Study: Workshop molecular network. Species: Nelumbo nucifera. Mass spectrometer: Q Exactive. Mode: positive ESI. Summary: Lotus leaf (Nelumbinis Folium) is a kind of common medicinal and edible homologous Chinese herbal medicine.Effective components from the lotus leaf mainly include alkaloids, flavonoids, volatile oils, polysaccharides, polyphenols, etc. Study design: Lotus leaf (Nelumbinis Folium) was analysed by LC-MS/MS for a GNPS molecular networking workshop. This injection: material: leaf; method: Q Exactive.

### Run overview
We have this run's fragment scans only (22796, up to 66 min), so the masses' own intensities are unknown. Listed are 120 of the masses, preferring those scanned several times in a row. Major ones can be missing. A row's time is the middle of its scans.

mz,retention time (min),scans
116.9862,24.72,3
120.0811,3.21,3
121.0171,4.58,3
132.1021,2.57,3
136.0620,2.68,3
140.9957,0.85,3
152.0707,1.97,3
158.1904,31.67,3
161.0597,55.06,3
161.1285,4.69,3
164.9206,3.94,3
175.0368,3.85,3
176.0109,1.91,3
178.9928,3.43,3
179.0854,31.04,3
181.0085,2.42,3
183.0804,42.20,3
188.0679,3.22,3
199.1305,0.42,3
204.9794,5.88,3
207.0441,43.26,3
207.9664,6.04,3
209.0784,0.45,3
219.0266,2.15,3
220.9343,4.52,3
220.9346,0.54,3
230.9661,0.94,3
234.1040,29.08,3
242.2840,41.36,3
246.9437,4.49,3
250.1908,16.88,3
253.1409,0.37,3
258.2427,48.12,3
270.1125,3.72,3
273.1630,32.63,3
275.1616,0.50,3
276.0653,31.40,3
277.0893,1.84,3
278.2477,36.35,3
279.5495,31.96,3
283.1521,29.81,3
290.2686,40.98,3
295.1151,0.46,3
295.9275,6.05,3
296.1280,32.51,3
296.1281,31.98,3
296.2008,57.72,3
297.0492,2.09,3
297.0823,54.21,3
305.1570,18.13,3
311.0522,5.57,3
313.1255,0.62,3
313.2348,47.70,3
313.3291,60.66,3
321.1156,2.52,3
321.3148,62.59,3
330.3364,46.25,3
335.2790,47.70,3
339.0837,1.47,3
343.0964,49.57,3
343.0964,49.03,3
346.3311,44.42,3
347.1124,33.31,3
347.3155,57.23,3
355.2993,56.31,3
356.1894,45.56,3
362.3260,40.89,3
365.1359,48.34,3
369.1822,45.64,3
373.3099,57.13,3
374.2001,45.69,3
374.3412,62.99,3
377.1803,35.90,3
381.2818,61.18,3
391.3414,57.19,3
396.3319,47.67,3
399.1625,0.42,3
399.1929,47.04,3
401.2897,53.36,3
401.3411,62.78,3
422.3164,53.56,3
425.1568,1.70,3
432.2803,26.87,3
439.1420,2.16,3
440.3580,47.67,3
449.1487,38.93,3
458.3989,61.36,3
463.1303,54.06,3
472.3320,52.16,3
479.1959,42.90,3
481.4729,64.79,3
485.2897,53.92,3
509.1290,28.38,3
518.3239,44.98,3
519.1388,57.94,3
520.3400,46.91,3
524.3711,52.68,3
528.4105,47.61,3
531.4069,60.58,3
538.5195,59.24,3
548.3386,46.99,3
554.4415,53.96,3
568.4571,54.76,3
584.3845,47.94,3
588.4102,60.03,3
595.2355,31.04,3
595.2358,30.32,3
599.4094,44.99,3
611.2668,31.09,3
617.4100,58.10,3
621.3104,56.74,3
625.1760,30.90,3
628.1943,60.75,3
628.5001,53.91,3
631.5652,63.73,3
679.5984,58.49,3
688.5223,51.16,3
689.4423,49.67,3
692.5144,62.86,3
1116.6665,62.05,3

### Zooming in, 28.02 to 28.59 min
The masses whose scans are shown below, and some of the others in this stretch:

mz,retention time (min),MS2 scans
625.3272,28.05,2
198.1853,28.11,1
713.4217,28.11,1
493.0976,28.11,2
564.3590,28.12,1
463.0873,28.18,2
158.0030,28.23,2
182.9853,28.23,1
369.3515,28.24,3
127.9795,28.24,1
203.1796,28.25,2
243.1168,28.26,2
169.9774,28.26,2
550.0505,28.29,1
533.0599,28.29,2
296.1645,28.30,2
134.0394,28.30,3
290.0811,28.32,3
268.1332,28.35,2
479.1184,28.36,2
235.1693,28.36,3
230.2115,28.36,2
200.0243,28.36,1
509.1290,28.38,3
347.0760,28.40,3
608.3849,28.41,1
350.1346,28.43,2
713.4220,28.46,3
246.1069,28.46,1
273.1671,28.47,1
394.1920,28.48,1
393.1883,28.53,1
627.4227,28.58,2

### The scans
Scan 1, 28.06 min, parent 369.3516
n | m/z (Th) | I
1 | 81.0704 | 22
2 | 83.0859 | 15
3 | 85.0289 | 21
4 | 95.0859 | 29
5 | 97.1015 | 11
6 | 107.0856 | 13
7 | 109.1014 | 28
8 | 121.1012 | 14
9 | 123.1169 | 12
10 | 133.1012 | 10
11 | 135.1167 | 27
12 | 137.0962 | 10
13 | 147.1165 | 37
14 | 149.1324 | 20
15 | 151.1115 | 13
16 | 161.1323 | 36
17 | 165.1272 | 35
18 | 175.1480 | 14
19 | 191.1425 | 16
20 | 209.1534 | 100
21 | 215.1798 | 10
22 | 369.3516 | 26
The ion is C27H45+. Confidence 1.00. Likely class: Steroids and steroid derivatives.
Peaks: m/z 369.3516 precursor; m/z 215.1798 C16H23+; m/z 175.1480 C13H19+; m/z 161.1323 C12H17+; m/z 149.1324 C11H17+; m/z 147.1165 C11H15+; m/z 135.1167 C10H15+; m/z 133.1012 C10H13+; m/z 123.1169 C9H15+; m/z 121.1012 C9H13+; m/z 109.1014 C8H13+; m/z 107.0856 C8H11+; m/z 97.1015 C7H13+; m/z 95.0859 C7H11+; m/z 83.0859 C6H11+; m/z 81.0704 C6H9+

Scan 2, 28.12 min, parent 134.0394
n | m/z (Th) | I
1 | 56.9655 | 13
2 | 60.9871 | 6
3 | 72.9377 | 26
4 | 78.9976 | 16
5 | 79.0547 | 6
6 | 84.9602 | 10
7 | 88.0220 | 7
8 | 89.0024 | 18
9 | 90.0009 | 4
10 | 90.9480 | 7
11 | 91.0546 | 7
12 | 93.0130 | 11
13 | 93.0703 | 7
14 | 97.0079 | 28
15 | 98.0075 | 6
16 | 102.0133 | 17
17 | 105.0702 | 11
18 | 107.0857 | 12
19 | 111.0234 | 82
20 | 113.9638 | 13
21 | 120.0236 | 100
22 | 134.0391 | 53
Precursor loses CH4O to 102.0133.

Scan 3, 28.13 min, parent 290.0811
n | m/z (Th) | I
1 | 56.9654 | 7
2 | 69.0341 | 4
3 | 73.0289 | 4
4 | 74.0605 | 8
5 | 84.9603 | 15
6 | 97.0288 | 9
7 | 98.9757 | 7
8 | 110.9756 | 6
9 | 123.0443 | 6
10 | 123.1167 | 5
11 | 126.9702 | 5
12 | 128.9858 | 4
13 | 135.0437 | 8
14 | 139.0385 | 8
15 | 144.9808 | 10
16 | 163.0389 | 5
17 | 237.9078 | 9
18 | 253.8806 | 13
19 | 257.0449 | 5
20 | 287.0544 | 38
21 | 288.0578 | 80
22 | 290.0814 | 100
Fragments with one fitting formula: 123.0443 C7H7O2+, 97.0288 C5H5O2+, 74.0605 C3H8NO+, 73.0289 C3H5O2+.

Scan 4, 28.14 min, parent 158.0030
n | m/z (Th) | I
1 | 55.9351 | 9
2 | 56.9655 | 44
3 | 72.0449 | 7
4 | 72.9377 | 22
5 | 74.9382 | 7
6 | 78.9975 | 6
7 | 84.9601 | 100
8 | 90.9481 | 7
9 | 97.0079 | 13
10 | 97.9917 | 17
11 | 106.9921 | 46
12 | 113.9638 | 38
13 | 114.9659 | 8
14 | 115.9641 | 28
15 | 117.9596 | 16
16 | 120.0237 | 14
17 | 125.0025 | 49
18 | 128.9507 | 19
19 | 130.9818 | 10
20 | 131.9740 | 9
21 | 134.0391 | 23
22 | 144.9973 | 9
Reads as inorganic or metal-containing ion. Confidence 0.80.

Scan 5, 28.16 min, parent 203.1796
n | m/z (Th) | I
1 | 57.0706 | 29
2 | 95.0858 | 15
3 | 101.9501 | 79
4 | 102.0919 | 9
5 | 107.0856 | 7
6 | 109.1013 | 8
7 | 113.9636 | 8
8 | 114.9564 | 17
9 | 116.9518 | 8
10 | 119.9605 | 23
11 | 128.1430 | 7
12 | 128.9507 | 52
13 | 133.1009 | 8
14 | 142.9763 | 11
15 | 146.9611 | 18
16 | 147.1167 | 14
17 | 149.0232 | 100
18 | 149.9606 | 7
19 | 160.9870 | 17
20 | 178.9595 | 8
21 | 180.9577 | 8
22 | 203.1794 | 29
Tentative composition C15H23+. Some main peaks are unassigned, so the spectrum may be mixed.

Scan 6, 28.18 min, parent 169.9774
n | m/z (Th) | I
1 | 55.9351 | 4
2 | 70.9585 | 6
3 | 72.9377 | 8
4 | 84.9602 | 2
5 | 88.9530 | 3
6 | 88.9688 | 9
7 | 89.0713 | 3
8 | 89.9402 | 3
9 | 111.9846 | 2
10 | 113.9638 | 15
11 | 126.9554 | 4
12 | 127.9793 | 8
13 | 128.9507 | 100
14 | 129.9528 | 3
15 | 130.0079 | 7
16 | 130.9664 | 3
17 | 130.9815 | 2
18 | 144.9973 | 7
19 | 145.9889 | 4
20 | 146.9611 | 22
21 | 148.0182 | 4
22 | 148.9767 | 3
Reads as inorganic or metal-containing ion. Confidence 0.80.

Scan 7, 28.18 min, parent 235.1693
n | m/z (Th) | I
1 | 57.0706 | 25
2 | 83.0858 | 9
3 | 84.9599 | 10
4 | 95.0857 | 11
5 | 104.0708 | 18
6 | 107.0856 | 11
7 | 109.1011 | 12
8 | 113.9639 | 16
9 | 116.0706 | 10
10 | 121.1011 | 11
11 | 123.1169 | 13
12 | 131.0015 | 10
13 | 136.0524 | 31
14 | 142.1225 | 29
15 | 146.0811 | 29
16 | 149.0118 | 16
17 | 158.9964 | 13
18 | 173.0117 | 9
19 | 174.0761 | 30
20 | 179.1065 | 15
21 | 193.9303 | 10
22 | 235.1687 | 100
Likely formula C15H22O2 ([M+H]+, ion C15H23O2+).

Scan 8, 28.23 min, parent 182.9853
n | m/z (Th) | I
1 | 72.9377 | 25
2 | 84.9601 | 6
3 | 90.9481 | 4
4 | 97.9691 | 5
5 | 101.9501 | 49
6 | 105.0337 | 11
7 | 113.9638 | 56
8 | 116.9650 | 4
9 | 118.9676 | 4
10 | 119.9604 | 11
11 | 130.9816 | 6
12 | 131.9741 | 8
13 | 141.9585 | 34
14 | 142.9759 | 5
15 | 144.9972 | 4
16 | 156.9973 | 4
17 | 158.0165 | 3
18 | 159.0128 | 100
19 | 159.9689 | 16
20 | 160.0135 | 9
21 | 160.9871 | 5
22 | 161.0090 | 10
Reads as inorganic or metal-containing ion. Confidence 0.80.

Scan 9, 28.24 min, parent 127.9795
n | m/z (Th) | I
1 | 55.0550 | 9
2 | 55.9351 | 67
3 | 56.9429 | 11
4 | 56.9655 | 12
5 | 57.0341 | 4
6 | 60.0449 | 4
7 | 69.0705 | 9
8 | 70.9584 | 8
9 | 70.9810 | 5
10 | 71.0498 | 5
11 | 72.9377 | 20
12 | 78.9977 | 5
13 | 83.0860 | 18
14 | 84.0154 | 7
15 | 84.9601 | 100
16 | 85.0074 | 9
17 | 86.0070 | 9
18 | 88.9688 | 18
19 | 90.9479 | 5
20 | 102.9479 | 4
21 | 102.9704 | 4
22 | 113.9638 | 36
Reads as inorganic or metal-containing ion. Confidence 0.80.

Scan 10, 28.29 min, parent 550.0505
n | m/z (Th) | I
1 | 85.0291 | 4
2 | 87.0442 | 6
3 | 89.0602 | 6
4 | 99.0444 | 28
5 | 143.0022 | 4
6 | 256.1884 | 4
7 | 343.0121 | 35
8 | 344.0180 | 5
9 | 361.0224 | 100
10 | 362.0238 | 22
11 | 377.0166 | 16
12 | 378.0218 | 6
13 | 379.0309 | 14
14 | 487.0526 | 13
Candidate ion formulas, none certain: C24H18NNaO11P+ 0.18. Fragments with one fitting formula: 99.0444 C5H7O2+, 89.0602 C4H9O2+, 87.0442 C4H7O2+.

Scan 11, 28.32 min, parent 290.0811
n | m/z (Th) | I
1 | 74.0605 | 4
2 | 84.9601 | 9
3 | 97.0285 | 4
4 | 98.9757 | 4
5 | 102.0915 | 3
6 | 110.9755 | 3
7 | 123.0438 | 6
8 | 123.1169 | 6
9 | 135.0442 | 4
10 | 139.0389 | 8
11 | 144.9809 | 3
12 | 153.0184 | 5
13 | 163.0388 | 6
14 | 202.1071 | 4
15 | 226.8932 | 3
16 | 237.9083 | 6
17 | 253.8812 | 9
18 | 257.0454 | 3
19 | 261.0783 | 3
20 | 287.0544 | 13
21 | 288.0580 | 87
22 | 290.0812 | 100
Fragments with one fitting formula: 139.0389 C7H7O3+, 123.0438 C7H7O2+, 74.0605 C3H8NO+.

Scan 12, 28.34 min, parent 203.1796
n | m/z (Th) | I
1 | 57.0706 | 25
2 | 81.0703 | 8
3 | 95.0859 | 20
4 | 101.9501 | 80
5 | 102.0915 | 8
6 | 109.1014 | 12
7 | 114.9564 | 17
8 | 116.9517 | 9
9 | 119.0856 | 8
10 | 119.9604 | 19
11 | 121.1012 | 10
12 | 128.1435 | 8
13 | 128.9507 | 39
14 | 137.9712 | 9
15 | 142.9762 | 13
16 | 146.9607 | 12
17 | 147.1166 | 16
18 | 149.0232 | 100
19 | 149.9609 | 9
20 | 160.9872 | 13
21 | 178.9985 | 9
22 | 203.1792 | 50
Tentative composition C15H23+. Some main peaks are unassigned, so the spectrum may be mixed.

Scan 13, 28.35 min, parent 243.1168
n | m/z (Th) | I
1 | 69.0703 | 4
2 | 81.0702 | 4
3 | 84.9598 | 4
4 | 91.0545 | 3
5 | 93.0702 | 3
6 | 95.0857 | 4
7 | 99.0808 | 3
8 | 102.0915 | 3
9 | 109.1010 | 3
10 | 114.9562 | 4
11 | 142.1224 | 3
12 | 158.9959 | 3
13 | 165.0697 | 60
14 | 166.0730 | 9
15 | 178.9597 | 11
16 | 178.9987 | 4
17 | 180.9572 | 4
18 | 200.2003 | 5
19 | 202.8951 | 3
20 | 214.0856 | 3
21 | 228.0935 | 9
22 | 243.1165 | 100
The ion is C19H15+. Confidence 0.93.
Peaks: m/z 243.1165 precursor; m/z 228.0935 C18H12+•; m/z 165.0697 C13H9+; m/z 93.0702 C7H9+; m/z 91.0545 C7H7+

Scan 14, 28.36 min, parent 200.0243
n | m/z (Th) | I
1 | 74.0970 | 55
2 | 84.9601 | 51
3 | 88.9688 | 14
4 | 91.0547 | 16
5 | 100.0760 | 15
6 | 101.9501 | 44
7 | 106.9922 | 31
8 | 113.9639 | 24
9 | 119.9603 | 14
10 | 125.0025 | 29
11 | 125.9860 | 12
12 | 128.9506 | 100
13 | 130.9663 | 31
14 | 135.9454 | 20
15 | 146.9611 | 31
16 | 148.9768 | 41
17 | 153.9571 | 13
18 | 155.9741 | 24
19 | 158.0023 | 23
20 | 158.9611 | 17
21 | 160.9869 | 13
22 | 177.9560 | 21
Reads as inorganic or metal-containing ion. Confidence 0.80.

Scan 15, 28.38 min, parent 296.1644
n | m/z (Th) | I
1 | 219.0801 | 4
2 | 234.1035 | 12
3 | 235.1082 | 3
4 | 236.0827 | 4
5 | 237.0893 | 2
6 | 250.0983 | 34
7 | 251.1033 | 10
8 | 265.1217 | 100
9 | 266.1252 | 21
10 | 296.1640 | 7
C19H21NO2, seen as [M+H]+. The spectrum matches Nuciferine, c12ccccc1CC1c3c(cc(OC)c(OC)c3-2)CCN1C (MSI level 2). Compound class: Aporphines.
Peaks: m/z 296.1640 precursor; m/z 265.1217 C18H17O2+; m/z 250.0983 C17H14O2+•; m/z 234.1035 C17H14O+•

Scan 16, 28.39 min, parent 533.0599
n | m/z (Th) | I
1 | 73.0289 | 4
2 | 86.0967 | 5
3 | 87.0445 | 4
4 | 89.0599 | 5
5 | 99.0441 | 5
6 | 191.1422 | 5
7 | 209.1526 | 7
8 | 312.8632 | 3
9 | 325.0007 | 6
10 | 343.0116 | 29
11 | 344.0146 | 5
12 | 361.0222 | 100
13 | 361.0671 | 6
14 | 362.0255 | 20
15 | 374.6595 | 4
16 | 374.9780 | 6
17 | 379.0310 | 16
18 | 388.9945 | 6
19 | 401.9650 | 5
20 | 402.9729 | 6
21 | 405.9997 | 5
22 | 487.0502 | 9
Tentative composition C20H21O15S+. Confidence 0.58.
Peaks: m/z 379.0310 C16H11O11+; m/z 361.0222 C13H13O10S+; m/z 343.0116 C13H11O9S+; m/z 325.0007 C13H9O8S+; m/z 99.0441 C5H7O2+; m/z 89.0599 C4H9O2+; m/z 87.0445 C4H7O2+

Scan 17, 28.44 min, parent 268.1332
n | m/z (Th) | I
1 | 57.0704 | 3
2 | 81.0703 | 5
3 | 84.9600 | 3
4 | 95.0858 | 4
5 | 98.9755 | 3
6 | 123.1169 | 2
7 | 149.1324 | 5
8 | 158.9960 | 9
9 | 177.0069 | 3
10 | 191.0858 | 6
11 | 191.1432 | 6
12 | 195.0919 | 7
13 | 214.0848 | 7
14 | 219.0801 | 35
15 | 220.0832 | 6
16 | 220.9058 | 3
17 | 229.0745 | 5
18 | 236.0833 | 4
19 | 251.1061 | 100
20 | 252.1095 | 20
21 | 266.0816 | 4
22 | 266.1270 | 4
The ion is C17H18NO2+. Confidence 1.00.
Peaks: m/z 251.1061 C17H15O2+; m/z 219.0801 C16H11O+; m/z 191.0858 C15H11+; m/z 81.0703 C6H9+

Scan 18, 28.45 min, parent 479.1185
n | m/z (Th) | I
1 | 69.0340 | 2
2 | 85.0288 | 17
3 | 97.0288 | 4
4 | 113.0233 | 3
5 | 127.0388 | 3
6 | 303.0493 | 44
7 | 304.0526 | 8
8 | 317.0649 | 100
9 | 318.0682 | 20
Isorhamnetin-3-O-glucoside, C22H22O12, [M+H]+, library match (level 2). SMILES COc1cc(-c2oc3cc(O)cc(O)c3c(=O)c2OC2OC(CO)C(O)C(O)C2O)ccc1O No standard was run, so an isomer is possible. Class: Phenylpropanoids and polyketides > Flavonoids.
Peaks: m/z 303.0493 C15H11O7+; m/z 127.0388 C6H7O3+; m/z 97.0288 C5H5O2+; m/z 85.0288 C4H5O2+

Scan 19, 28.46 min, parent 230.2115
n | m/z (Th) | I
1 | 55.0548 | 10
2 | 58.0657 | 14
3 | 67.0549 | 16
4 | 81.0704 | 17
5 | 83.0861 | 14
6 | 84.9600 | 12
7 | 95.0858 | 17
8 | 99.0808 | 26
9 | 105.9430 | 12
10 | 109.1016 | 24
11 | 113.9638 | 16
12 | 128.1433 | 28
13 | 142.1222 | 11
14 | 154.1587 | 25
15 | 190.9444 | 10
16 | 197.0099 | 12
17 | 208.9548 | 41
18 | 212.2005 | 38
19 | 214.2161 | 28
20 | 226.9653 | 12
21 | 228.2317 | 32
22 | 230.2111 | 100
The ion is C13H28NO2+. Confidence 0.93.
Peaks: m/z 230.2111 precursor; m/z 212.2005 C13H26NO+; m/z 154.1587 C10H20N+; m/z 109.1016 C8H13+; m/z 99.0808 C6H11O+; m/z 95.0858 C7H11+; m/z 83.0861 C6H11+; m/z 81.0704 C6H9+; m/z 67.0549 C5H7+; m/z 55.0548 C4H7+

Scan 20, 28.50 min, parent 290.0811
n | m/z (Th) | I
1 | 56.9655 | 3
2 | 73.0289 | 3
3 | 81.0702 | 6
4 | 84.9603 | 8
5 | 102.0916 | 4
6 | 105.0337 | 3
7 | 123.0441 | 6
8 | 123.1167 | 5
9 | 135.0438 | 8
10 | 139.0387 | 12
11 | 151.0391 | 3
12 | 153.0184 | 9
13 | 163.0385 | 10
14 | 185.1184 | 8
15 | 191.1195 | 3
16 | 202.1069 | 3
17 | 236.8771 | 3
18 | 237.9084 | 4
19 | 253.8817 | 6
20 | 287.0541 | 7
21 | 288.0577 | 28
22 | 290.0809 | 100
Fragments with one fitting formula: 139.0387 C7H7O3+, 123.0441 C7H7O2+, 102.0916 C5H12NO+, 81.0702 C6H9+, 73.0289 C3H5O2+.

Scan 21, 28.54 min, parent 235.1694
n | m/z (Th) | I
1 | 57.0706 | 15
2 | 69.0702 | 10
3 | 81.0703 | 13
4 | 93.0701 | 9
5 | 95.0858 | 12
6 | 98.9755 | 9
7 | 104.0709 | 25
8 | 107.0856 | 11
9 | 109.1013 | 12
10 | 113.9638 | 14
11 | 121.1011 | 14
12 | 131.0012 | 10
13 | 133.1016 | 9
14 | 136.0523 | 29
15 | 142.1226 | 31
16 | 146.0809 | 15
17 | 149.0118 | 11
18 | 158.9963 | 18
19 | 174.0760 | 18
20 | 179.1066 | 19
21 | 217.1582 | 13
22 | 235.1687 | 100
The ion is C15H23O2+.

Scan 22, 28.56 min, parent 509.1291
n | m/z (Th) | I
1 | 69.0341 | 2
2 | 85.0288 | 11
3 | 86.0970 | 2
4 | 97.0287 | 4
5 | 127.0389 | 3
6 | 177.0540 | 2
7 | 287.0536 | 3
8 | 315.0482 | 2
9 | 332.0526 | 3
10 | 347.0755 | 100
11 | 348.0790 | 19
Likely formula C23H24O13 ([M+H]+, ion C23H25O13+). Confidence 0.96. Likely class: Flavonoids.
Peaks: m/z 347.0755 C17H15O8+; m/z 97.0287 C5H5O2+; m/z 85.0288 C4H5O2+

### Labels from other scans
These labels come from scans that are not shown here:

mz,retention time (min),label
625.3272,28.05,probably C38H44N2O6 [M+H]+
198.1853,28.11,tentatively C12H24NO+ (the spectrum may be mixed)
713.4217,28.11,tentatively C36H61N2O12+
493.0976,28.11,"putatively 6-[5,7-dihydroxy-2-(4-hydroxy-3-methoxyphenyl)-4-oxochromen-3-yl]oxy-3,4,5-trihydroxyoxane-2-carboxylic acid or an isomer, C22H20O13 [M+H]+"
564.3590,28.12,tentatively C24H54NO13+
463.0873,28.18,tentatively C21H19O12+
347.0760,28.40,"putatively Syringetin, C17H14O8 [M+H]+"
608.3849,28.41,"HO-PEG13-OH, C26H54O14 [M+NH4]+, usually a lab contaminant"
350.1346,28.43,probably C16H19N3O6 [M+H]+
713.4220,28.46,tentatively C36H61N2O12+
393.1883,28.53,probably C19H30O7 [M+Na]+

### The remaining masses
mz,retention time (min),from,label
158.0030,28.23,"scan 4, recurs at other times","probably an inorganic or metal-containing ion (perhaps background, or a peak's tail)"
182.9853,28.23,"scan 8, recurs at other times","probably an inorganic or metal-containing ion (perhaps background, or a peak's tail)"
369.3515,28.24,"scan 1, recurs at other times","C27H45+ (perhaps background, or a peak's tail)"
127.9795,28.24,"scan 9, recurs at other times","probably an inorganic or metal-containing ion (perhaps background, or a peak's tail)"
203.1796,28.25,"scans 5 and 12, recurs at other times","tentatively C15H23+ (the spectrum may be mixed) (perhaps background, or a peak's tail)"
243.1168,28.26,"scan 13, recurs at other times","C19H15+ (perhaps background, or a peak's tail)"
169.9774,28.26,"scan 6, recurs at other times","probably an inorganic or metal-containing ion (perhaps background, or a peak's tail)"
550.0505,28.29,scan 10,unknown
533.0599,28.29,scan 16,tentatively C20H21O15S+
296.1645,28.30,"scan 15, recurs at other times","putatively Nuciferine, C19H21NO2 [M+H]+ (perhaps background, or a peak's tail)"
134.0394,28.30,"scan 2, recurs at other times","unknown (perhaps background, or a peak's tail)"
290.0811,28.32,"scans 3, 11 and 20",unknown
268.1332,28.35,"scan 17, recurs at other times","C17H18NO2+ (perhaps background, or a peak's tail)"
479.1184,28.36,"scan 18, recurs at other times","putatively Isorhamnetin-3-O-glucoside or an isomer, C22H22O12 [M+H]+ (perhaps background, or a peak's tail)"
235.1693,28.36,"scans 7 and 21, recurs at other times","probably C15H22O2 [M+H]+ (perhaps background, or a peak's tail)"
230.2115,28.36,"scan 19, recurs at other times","C13H28NO2+ (perhaps background, or a peak's tail)"
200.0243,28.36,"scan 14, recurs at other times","probably an inorganic or metal-containing ion (perhaps background, or a peak's tail)"
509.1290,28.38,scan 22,probably C23H24O13 [M+H]+
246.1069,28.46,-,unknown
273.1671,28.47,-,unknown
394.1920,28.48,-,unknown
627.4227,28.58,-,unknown